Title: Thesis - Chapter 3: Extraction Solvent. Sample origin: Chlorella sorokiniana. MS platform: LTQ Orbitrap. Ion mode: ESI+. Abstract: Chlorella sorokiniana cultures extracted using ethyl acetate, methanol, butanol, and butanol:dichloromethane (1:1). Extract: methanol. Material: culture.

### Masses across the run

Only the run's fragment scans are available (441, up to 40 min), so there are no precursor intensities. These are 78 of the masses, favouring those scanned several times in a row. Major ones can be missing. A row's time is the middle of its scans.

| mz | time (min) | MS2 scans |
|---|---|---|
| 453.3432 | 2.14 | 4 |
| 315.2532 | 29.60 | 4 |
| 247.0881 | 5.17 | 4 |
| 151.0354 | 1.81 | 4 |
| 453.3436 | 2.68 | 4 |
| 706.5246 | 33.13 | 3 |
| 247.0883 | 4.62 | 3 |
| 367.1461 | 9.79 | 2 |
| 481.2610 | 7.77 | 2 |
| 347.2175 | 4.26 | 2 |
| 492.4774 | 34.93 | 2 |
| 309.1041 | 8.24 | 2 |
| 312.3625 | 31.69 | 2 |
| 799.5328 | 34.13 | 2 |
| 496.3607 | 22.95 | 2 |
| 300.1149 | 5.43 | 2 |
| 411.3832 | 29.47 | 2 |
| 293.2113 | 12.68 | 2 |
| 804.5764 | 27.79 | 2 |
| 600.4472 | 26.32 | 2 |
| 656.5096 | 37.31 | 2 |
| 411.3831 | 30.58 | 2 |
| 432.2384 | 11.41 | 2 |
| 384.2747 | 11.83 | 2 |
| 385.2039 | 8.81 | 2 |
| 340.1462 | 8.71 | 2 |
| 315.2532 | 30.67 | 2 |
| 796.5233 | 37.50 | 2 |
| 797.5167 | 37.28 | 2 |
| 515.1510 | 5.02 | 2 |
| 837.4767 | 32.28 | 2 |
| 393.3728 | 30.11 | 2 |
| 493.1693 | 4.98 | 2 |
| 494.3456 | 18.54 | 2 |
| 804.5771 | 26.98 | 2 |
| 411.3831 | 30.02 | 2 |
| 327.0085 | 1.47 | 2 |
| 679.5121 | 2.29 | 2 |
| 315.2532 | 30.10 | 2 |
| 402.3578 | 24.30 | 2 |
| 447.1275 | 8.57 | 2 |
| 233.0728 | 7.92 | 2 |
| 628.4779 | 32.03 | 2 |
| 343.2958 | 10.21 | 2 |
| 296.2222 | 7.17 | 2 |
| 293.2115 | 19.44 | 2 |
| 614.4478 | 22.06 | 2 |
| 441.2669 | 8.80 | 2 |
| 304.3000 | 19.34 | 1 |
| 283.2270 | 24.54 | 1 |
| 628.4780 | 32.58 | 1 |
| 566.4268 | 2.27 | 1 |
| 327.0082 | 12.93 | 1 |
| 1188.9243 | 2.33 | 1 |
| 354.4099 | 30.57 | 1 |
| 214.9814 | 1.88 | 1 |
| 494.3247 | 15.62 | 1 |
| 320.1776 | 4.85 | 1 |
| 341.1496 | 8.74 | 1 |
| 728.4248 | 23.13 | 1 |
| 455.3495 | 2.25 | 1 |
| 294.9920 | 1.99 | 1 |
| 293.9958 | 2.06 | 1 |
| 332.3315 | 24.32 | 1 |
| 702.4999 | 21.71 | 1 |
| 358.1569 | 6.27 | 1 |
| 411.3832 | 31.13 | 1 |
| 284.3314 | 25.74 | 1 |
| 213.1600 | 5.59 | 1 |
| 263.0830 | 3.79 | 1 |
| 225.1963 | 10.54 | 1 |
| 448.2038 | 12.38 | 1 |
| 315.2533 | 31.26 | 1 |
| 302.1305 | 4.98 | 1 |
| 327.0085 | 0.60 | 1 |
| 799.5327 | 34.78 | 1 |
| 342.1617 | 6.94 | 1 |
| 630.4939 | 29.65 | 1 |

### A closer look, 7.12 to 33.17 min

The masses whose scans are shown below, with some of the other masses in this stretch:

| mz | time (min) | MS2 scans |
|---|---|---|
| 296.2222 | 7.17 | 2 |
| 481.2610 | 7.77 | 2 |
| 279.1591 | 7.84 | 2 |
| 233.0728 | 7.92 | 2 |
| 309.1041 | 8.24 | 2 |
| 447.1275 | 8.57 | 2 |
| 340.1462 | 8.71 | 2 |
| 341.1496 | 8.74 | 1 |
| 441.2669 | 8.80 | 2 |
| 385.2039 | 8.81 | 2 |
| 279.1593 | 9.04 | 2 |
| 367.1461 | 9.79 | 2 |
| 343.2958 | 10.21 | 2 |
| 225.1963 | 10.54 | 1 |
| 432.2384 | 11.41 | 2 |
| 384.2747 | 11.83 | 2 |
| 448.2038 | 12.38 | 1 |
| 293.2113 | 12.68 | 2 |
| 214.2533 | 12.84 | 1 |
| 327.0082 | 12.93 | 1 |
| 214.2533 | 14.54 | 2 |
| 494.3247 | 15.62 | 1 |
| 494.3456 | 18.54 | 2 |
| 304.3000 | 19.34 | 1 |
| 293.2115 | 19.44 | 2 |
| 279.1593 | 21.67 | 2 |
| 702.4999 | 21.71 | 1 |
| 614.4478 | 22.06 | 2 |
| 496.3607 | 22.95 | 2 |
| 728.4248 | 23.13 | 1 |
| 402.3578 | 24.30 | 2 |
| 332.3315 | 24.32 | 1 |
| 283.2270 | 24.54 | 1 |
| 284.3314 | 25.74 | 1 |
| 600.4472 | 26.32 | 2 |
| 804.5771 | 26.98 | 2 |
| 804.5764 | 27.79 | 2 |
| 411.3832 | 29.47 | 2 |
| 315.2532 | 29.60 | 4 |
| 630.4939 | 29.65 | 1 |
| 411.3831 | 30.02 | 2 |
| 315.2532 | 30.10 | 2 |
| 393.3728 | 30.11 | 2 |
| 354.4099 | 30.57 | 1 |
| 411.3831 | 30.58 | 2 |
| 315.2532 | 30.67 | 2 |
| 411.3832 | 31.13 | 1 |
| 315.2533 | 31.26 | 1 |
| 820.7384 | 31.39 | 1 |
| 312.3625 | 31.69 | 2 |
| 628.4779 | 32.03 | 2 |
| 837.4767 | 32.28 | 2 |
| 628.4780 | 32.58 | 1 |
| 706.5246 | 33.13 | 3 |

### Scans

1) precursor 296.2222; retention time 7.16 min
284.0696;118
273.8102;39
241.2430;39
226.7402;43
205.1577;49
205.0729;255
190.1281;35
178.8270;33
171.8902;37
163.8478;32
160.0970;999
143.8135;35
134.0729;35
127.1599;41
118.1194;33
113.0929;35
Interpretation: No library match. Tentative formulas, best first: C17H30NO3+, score 0.20. Small ions: 160.0970 C7H14NO3+.

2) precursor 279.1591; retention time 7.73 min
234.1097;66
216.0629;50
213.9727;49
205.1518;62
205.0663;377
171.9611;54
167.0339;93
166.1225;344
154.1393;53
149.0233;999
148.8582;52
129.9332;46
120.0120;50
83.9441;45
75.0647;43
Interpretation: Ion C16H23O4+, likely [M+H]+ of C16H22O4; structure open. Likely class: Benzene and substituted derivatives. This scan alone may not settle the call.
Chance of each structure for C16H22O4 [M+H]+: Dibutyl phthalate, CCCCOC(=O)c1ccccc1C(=O)OCCCC (0.31); Diisobutyl phthalate, CC(C)COC(=O)c1ccccc1C(=O)OCC(C)C (0.03); not listed (0.66)

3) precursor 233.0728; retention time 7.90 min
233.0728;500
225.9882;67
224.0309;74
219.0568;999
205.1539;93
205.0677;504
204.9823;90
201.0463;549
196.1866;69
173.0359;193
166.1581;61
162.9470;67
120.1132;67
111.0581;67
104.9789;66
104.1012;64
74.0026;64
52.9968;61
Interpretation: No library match. No formula scored well. Mass differences fit CH4O to 201.0463.

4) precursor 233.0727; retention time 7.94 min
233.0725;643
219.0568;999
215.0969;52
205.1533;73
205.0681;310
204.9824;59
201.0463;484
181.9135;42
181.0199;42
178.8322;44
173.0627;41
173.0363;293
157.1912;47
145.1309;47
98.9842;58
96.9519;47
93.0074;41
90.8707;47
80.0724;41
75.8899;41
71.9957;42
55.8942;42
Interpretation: Likely calcium adduct ion: CaC11H15NO2+.

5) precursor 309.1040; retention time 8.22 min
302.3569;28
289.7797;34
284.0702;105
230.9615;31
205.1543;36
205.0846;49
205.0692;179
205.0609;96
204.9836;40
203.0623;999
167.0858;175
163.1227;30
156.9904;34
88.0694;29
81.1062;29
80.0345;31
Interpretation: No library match. Tentative formulas, best first: C19H18O2P+, score 0.22. Small ions: 167.0858 C13H11+.

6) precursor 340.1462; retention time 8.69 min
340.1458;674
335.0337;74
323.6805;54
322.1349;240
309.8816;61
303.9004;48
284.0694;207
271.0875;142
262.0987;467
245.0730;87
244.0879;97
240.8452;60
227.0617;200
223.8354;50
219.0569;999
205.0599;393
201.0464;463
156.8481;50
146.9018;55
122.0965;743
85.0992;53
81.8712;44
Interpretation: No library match. Tentative formulas, best first: C20H23NO2P+, score 0.87; C21H23ClNO+, score 0.13. Top candidate: [M+H]+ of C20H22NO2P. Under C20H23NO2P+: peaks explained: 271.0875 C16H16O2P+, 262.0987 C14H17NO2P+, 245.0730 C14H14O2P+, 219.0569 C12H12O2P+. Mass differences fit H2O to 322.1349, C6H6 to 262.0987.

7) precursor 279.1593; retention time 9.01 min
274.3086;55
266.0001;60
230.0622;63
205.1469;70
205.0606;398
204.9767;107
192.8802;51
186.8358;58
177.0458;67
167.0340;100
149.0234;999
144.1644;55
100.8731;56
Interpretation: Ion C16H23O4+, likely [M+H]+ of C16H22O4; structure open. Likely class: Benzene and substituted derivatives. This scan alone may not settle the call.
Chance of each structure for C16H22O4 [M+H]+: Dibutyl phthalate, CCCCOC(=O)c1ccccc1C(=O)OCCCC (0.24); Diisobutyl phthalate, CC(C)COC(=O)c1ccccc1C(=O)OCC(C)C (0.06); Octyl hydrogen phthalate, CCCCCCCCOC(=O)c1ccccc1C(=O)O (0.03); not listed (0.67)

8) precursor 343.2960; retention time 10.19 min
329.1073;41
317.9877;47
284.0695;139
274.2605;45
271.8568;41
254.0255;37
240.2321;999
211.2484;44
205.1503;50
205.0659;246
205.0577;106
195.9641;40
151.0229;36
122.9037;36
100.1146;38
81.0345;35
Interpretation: Tentative composition C19H39N2O3+. This scan alone may not settle the call.

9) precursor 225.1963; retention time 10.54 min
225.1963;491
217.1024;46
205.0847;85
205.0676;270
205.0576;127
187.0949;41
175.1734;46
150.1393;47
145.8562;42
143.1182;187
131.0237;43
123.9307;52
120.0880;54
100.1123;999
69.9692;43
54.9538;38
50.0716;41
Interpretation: Likely Dicyclohexylurea, O=C(NC1CCCCC1)NC1CCCCC1 (C13H24N2O, [M+H]+).
Chance of each structure for C13H24N2O [M+H]+: Dicyclohexylurea, O=C(NC1CCCCC1)NC1CCCCC1 (0.87); not listed (0.13)

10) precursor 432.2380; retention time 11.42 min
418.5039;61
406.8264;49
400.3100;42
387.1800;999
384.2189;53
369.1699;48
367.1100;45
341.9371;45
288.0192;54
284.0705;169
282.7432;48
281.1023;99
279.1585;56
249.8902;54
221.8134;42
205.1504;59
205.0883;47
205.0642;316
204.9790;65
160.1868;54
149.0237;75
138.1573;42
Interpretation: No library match. Tentative formulas, best first: C24H34NO6+, score 0.36. Mass differences fit C2H7N to 387.1800.

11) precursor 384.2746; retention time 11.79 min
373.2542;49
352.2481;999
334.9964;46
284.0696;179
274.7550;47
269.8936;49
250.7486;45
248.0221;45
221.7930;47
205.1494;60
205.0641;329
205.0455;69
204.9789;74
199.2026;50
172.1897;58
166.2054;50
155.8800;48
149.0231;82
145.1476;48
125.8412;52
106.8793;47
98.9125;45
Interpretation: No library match. No formula scored well. Mass differences fit CH4O to 352.2481.

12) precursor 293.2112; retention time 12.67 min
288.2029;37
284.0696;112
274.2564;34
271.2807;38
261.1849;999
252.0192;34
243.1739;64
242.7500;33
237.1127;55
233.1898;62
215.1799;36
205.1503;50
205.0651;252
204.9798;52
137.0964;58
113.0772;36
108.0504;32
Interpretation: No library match. Tentative formulas, best first: C18H29O3+, score 0.59. Under C18H29O3+: fragment formulas: 261.1849 C17H25O2+, 243.1739 C17H23O+, 233.1898 C16H25O+, 137.0964 C9H13O+. Mass differences fit CH4O to 261.1849.

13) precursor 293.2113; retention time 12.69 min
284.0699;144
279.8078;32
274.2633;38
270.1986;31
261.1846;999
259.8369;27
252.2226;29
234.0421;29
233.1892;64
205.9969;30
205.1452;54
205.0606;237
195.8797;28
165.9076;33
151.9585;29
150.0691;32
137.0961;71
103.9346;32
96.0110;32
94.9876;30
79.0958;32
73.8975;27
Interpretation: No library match. No formula scored well. Mass differences fit CH4O to 261.1846. Small ions: 137.0961 C9H13O+.

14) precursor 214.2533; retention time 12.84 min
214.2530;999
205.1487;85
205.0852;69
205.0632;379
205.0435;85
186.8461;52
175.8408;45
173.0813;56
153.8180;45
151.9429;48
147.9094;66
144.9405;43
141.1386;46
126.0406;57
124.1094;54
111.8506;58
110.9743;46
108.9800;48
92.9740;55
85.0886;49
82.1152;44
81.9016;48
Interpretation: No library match. No formula scored well.

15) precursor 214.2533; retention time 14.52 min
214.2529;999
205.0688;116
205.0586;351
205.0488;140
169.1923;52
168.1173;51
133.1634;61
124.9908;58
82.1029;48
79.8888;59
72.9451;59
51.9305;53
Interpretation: Tentative composition C14H32N+. This scan alone may not settle the call.

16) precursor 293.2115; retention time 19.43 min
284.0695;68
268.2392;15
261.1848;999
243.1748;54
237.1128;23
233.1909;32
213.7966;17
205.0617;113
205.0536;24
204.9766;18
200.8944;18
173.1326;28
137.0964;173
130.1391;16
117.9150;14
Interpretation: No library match. Tentative formulas, best first: C18H29O3+, score 0.51. Mass differences fit CH4O to 261.1848. Small ions: 137.0964 C9H13O+.

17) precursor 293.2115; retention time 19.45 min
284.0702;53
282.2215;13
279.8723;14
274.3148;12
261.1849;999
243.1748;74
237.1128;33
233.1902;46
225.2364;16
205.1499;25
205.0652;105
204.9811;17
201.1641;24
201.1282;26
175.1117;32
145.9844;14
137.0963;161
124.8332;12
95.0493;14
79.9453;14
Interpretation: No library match. Tentative formulas, best first: C18H29O3+, score 0.49. Mass differences fit CH4O to 261.1849. Small ions: 137.0963 C9H13O+.

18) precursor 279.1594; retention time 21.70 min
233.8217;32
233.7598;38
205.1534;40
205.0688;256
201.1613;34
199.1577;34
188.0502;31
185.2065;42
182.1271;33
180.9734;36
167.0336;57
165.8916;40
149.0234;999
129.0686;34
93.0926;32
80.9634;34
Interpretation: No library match. Tentative formulas, best first: C16H23O4+, score 0.12.

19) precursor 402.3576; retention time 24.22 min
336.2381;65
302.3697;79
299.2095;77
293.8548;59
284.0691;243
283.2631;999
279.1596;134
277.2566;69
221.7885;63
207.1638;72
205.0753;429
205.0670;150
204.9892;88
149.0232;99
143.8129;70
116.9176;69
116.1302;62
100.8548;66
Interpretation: Tentative composition C23H48NO4+. This ion alone may not settle the call.

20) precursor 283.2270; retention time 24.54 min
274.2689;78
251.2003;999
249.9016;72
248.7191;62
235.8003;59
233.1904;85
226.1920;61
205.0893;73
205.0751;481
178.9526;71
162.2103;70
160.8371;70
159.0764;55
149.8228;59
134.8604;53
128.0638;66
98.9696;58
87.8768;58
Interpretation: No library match. No formula scored well. Mass differences fit CH4O to 251.2003.

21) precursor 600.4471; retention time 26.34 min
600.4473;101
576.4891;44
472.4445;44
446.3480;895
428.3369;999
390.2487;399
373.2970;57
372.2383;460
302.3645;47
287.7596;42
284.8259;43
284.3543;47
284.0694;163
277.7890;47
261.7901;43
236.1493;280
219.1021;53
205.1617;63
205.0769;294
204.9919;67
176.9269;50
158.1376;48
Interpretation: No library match. Tentative formulas, best first: C34H66NO3S2+, score 0.60; C33H62NO8+, score 0.40. Top candidate: [M+H]+ of C34H65NO3S2. Under C34H66NO3S2+: fragment formulas: 446.3480 C25H52NOS2+, 428.3369 C25H50NS2+, 372.2383 C20H38NOS2+.

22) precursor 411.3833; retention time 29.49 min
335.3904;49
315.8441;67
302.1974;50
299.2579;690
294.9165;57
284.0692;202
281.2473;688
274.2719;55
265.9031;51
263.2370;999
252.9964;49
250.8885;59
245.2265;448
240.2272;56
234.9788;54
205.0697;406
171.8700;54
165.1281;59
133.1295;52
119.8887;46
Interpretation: Peaks explained: 299.2579 C18H35O3+, 281.2473 C18H33O2+. Ion C26H51O3+, likely [M+H]+ of C26H50O3; structure open. Some main peaks are unassigned, so the spectrum may be mixed.

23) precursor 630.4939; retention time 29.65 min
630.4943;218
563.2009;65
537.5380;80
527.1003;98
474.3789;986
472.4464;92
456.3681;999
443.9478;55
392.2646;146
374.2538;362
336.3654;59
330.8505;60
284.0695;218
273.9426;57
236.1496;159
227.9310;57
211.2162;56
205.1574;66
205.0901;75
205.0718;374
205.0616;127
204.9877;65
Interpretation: Peaks explained: 474.3789 C26H52NO6+, 456.3681 C26H50NO5+, 374.2538 C19H36NO6+. Tentative composition C35H68NO8+.

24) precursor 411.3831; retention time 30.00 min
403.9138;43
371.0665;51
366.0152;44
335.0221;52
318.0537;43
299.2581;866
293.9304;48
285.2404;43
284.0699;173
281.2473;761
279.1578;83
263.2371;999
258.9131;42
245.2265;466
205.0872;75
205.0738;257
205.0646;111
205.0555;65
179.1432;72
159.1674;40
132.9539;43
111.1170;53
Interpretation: Fragments: 299.2581 C18H35O3+, 281.2473 C18H33O2+, 179.1432 C12H19O+, 111.1170 C8H15+. Ion C26H51O3+, likely [M+H]+ of C26H50O3; structure open. Some main peaks are unassigned, so the spectrum may be mixed.

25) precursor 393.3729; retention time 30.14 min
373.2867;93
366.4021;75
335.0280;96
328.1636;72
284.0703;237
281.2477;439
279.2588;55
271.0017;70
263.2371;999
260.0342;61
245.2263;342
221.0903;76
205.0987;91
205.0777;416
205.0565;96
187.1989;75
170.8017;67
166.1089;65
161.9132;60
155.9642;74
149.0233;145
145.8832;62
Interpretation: Fragment formulas: 281.2477 C18H33O2+, 263.2371 C18H31O+. Ion C26H49O2+, likely [M+H]+ of C26H48O2; structure open. Likely class: Fatty Acyls.
Chance of each structure for C26H48O2 [M+H]+: octyl (9Z,12Z)-octadeca-9,12-dienoate, CCCCCC=CCC=CCCCCCCCC(=O)OCCCCCCCC (0.24); 2-ethylhexyl (9Z,12Z)-octadeca-9,12-dienoate, CCCCCC=CCC=CCCCCCCCC(=O)OCC(CC)CCCC (0.13); 6-methylheptyl (9Z,12Z)-octadeca-9,12-dienoate, CCCCCC=CCC=CCCCCCCCC(=O)OCCCCCC(C)C (0.11); not listed (0.52)

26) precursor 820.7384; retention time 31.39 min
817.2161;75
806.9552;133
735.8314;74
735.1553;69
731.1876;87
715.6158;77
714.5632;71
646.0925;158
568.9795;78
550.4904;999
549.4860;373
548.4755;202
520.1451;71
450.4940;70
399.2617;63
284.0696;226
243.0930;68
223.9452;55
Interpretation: The ion is C51H98NO6+. This scan alone may not settle the call.

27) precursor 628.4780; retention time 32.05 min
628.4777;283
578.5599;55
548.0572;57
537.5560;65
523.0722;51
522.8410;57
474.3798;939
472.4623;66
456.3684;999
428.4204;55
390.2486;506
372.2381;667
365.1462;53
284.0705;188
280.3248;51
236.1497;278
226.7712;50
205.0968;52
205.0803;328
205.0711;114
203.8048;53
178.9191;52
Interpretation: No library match. Tentative formulas, best first: C35H66NO8+, score 0.70.

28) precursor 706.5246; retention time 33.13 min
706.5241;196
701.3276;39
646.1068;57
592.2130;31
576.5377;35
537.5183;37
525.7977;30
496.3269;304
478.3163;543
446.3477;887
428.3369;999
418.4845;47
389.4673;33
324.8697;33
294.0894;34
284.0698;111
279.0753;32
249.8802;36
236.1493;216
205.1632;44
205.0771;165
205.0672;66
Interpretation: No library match. Tentative formulas, best first: C41H72NO8+, score 0.77. Top candidate: [M+H]+ of C41H71NO8.

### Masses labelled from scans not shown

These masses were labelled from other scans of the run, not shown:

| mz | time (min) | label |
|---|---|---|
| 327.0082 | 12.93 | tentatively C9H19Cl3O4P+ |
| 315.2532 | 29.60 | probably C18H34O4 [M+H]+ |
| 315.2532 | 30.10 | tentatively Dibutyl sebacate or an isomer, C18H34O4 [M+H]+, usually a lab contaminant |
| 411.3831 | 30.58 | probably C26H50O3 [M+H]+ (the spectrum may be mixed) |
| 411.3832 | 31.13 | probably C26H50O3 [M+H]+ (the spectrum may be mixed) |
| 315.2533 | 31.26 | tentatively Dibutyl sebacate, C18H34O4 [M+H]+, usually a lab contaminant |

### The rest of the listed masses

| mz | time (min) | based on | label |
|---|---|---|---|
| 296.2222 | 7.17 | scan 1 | unknown |
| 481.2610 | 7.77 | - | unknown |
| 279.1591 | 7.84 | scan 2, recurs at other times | probably C16H22O4 [M+H]+ (perhaps background, or a peak's tail) |
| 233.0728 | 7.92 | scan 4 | probably a calcium adduct ion |
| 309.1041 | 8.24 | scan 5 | unknown |
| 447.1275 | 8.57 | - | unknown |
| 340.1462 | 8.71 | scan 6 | unknown |
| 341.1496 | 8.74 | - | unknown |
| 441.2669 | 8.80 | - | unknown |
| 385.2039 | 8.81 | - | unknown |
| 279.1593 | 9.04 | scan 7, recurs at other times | probably C16H22O4 [M+H]+ (perhaps background, or a peak's tail) |
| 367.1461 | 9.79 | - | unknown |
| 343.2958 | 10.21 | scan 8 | tentatively C19H39N2O3+ |
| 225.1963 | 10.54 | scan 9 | likely Dicyclohexylurea, C13H24N2O [M+H]+, usually a lab contaminant |
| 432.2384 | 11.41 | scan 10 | unknown |
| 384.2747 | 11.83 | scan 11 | unknown |
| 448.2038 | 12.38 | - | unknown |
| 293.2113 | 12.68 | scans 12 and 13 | unknown |
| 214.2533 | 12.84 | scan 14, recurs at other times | unknown (perhaps background, or a peak's tail) |
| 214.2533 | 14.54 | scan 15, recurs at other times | tentatively C14H32N+ (perhaps background, or a peak's tail) |
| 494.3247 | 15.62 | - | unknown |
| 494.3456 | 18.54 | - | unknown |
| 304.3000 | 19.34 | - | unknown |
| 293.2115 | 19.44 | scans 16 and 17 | unknown |
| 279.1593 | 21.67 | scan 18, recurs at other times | unknown (perhaps background, or a peak's tail) |
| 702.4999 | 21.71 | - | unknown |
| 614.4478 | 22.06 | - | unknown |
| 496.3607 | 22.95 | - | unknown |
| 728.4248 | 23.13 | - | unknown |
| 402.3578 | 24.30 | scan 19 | tentatively C23H48NO4+ |
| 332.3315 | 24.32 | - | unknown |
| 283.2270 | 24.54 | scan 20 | unknown |
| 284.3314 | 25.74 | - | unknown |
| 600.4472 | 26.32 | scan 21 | unknown |
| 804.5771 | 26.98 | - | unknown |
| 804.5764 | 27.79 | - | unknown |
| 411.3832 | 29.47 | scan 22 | probably C26H50O3 [M+H]+ (the spectrum may be mixed) |
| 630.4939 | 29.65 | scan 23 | tentatively C35H68NO8+ |
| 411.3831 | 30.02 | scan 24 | probably C26H50O3 [M+H]+ (the spectrum may be mixed) |
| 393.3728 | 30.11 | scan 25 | probably C26H48O2 [M+H]+ |
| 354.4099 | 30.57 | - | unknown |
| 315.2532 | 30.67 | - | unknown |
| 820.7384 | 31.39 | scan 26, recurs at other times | probably C51H98NO6+ (perhaps background, or a peak's tail) |
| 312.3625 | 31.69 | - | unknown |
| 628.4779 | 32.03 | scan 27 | unknown |
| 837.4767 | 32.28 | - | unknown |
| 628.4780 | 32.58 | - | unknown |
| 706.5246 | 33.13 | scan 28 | unknown |